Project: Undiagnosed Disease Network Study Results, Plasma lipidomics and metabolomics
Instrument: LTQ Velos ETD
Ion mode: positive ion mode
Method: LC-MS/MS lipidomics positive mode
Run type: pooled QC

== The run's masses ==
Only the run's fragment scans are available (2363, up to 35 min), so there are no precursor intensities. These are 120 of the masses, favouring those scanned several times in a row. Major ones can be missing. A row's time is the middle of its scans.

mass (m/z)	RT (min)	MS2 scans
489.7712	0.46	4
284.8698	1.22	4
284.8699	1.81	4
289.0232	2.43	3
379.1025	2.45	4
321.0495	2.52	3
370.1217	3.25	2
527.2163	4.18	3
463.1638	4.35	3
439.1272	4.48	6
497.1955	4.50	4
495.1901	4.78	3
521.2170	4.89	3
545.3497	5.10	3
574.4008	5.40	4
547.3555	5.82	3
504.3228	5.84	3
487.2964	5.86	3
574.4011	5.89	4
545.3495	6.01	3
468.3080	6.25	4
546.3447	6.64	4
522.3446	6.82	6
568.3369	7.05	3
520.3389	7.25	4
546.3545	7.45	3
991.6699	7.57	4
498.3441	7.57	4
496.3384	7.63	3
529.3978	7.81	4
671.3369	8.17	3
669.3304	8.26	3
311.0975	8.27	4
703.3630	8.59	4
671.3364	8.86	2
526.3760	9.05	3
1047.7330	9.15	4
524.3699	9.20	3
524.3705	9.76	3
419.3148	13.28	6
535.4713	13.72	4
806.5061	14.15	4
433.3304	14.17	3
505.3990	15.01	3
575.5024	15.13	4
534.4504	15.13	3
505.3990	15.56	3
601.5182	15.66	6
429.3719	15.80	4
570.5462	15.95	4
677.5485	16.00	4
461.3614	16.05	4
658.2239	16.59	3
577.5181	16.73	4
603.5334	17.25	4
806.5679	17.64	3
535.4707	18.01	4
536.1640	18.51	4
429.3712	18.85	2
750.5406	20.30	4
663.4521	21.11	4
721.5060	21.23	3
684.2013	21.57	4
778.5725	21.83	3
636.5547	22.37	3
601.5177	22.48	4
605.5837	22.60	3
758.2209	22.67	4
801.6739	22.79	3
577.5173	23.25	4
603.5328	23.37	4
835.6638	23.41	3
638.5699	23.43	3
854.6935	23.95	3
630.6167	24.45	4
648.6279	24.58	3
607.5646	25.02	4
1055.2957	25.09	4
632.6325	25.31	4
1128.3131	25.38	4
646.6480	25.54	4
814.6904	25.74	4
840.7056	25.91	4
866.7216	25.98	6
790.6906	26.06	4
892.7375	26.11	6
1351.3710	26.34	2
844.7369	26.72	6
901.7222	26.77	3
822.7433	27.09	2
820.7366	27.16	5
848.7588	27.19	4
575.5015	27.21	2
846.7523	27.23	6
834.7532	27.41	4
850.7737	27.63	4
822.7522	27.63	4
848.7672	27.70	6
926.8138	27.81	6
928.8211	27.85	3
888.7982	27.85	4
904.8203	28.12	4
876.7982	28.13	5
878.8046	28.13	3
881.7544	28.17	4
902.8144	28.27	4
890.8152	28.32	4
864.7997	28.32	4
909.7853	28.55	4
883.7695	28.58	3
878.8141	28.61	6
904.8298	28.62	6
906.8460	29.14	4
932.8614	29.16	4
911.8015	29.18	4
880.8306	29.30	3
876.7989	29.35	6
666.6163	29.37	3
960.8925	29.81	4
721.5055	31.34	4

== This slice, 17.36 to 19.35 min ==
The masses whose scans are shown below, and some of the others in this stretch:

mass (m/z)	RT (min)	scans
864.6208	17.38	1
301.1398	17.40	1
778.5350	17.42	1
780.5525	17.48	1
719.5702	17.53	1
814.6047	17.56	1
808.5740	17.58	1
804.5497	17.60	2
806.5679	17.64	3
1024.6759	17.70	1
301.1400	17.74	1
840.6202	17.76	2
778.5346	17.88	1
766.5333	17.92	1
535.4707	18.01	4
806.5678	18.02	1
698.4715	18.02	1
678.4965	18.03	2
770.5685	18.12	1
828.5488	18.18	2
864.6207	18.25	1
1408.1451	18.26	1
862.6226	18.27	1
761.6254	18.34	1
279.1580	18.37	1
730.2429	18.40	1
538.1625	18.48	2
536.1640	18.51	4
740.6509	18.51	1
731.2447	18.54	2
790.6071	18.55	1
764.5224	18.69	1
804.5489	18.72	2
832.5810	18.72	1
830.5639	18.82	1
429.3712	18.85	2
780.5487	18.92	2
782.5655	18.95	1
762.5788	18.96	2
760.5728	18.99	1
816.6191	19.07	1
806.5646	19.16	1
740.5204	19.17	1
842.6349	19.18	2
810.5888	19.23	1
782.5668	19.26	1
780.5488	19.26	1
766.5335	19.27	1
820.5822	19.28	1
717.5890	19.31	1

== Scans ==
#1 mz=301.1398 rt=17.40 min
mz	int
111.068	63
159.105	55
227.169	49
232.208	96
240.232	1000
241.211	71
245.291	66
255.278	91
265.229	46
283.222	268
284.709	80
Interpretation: Composition C16H22NaO4+; not identified further. Another ion of the same compound would help confirm this.

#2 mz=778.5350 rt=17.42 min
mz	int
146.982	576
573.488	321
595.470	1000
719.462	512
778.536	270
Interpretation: Best ion formula, uncertain: C42H78NNaO8P+.
Assigned peaks:
- 778.536 C42H78NNaO8P+ precursor
- 719.462 C39H69NaO8P+
- 573.488 C37H65O4+
- 146.982 C2H5NaO4P+

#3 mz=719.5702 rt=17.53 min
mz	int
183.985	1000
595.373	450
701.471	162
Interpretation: Best ion formula, uncertain: C39H80N2O7P+. A better scan would help confirm this. Some main peaks are unassigned, so the spectrum may be mixed.

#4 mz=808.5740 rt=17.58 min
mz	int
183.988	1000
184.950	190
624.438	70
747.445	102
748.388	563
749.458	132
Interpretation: Best ion formula, uncertain: C46H81NO8P+. What was isolated is the M+2 isotope of that ion.

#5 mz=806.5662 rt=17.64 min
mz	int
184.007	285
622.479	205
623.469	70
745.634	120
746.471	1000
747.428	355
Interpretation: Best ion formula, uncertain: C46H81NO8P+. A better scan would help confirm this. Some main peaks are unassigned, so the spectrum may be mixed.

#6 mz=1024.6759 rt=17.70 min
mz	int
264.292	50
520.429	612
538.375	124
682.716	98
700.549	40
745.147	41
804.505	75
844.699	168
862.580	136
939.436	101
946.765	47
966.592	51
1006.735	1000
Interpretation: Best ion formula, uncertain: C52H98NO18+. A better scan would help confirm this. Some main peaks are unassigned, so the spectrum may be mixed.

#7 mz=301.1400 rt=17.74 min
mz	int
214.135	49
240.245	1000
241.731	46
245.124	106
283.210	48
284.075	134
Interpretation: Composition C16H22NaO4+; not identified further. Another ion of the same compound would help confirm this.

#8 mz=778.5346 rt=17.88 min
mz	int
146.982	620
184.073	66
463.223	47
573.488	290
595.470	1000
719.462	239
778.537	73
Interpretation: Best ion formula, uncertain: C42H78NNaO8P+. Class: Glycerophospholipids.
Assigned peaks:
- 778.537 C42H78NNaO8P+ precursor
- 719.462 C39H69NaO8P+
- 573.488 C37H65O4+
- 463.223 C23H37NaO6P+
- 146.982 C2H5NaO4P+

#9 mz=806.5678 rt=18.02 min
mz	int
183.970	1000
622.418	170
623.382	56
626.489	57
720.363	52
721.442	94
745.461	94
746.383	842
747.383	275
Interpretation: Best ion formula, uncertain: C46H81NO8P+. A better scan would help confirm this. Some main peaks are unassigned, so the spectrum may be mixed.

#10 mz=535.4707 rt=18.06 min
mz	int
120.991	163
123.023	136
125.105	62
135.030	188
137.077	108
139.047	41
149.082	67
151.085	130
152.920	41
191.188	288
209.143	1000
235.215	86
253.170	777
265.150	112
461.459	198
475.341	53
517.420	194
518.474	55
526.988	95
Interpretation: Composition C34H63O4+; not identified further. A better scan would help confirm this. Some main peaks are unassigned, so the spectrum may be mixed.

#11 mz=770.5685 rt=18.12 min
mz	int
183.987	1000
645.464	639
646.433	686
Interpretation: Best ion formula, uncertain: C43H81NO8P+. A better scan would help confirm this. Some main peaks are unassigned, so the spectrum may be mixed.

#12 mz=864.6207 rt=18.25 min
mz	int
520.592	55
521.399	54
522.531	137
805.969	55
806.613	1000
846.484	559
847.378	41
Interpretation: Best ion formula, uncertain: C46H88NO13+. What was isolated is the M+2 isotope of that ion.

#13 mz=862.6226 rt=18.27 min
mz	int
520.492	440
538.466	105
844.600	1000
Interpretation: Composition C46H88NO13+; not identified further. A better scan would help confirm this.

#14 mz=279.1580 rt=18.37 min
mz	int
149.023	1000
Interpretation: C16H23O4+; most likely C16H22O4 as [M+H]+. No structure assigned. Class: Benzene and substituted derivatives. A better scan would help confirm this.
Possible structures for C16H22O4 [M+H]+ (probability):
- Dibutyl phthalate, CCCCOC(=O)c1ccccc1C(=O)OCCCC (0.25)
- Diisobutyl phthalate, CC(C)COC(=O)c1ccccc1C(=O)OCC(C)C (0.05)
- Octyl hydrogen phthalate, CCCCCCCCOC(=O)c1ccccc1C(=O)O (0.05)
- other (0.65)
Assigned peaks:
- 149.023 C8H5O3+

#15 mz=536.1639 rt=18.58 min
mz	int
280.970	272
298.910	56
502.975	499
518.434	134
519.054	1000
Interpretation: Reads as siloxane background ion. A better scan would help confirm this.

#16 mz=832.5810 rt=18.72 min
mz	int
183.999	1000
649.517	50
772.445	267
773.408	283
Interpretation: Best ion formula, uncertain: C46H84NNaO8P+.
Assigned peaks:
- 183.999 CH8NNaO6P+

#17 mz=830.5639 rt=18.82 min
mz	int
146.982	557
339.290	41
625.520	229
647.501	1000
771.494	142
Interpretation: C46H82NNaO8P+; most likely C46H82NO8P as [M+Na]+. No structure assigned. Class: Glycerophospholipids.
Assigned peaks:
- 771.494 C43H73NaO8P+
- 625.520 C41H69O4+
- 339.290 C21H39O3+
- 146.982 C2H5NaO4P+

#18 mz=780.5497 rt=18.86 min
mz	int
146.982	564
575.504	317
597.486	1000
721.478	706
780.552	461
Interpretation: C42H80NNaO8P+; most likely C42H80NO8P as [M+Na]+. No structure assigned. Class: Glycerophospholipids.
Assigned peaks:
- 780.552 C42H80NNaO8P+ precursor
- 721.478 C39H71NaO8P+
- 575.504 C37H67O4+
- 146.982 C2H5NaO4P+

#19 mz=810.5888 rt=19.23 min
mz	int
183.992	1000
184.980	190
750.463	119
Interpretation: Best ion formula, uncertain: C46H83NO8P+. What was isolated is the M+2 isotope of that ion.

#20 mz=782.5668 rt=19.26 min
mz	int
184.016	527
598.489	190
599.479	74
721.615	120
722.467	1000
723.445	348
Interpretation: Best ion formula, uncertain: C44H81NO8P+. A better scan would help confirm this. Some main peaks are unassigned, so the spectrum may be mixed.

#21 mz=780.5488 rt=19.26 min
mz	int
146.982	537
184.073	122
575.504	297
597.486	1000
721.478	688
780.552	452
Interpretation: C42H80NNaO8P+; most likely C42H80NO8P as [M+Na]+. No structure assigned. Class: Glycerophospholipids.
Assigned peaks:
- 780.552 C42H80NNaO8P+ precursor
- 721.478 C39H71NaO8P+
- 575.504 C37H67O4+
- 146.982 C2H5NaO4P+

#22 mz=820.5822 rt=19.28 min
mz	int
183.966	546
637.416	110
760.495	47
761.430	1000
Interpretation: Best ion formula, uncertain: C47H83NO8P+. Some main peaks are unassigned, so the spectrum may be mixed.

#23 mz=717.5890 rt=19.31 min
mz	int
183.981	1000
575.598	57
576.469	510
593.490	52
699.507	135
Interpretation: Composition C40H82N2O6P+; not identified further. A better scan would help confirm this.

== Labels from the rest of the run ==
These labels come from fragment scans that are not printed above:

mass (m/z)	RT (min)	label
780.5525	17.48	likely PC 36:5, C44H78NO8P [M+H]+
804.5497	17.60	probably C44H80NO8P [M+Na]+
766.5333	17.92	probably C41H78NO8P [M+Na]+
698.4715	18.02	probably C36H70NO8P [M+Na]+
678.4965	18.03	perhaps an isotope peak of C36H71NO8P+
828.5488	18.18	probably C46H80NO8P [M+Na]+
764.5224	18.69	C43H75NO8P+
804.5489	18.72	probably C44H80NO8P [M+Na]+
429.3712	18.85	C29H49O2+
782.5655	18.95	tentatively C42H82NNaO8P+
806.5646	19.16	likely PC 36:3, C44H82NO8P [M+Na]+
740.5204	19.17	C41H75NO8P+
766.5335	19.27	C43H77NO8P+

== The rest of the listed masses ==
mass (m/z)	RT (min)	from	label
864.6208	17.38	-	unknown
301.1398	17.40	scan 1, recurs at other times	probably C16H22NaO4+ (perhaps background, or a peak's tail)
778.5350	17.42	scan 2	tentatively C42H78NNaO8P+
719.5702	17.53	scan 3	tentatively C39H80N2O7P+ (the spectrum may be mixed)
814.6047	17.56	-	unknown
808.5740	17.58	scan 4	perhaps an isotope peak of C46H81NO8P+
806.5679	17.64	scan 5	tentatively C46H81NO8P+ (the spectrum may be mixed)
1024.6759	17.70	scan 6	tentatively C52H98NO18+ (the spectrum may be mixed)
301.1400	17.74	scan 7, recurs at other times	probably C16H22NaO4+ (perhaps background, or a peak's tail)
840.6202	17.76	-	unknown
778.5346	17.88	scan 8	tentatively C42H78NNaO8P+
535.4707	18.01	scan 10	probably C34H63O4+ (the spectrum may be mixed)
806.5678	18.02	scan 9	tentatively C46H81NO8P+ (the spectrum may be mixed)
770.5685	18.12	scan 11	tentatively C43H81NO8P+ (the spectrum may be mixed)
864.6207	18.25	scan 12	perhaps an isotope peak of C46H88NO13+
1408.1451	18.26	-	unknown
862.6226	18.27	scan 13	probably C46H88NO13+
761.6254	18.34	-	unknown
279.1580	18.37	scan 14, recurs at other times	probably C16H22O4 [M+H]+ (perhaps background, or a peak's tail)
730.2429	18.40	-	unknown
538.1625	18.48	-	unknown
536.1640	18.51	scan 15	probably a siloxane background ion
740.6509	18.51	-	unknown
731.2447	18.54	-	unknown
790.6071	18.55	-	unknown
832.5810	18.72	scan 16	tentatively C46H84NNaO8P+
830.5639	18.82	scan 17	probably C46H82NO8P [M+Na]+
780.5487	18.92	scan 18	probably C42H80NO8P [M+Na]+
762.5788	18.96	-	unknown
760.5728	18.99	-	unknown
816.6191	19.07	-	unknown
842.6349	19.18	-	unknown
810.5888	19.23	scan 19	perhaps an isotope peak of C46H83NO8P+
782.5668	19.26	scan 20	tentatively C44H81NO8P+ (the spectrum may be mixed)
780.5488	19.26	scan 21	probably C42H80NO8P [M+Na]+
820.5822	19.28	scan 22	tentatively C47H83NO8P+ (the spectrum may be mixed)
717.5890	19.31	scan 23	probably C40H82N2O6P+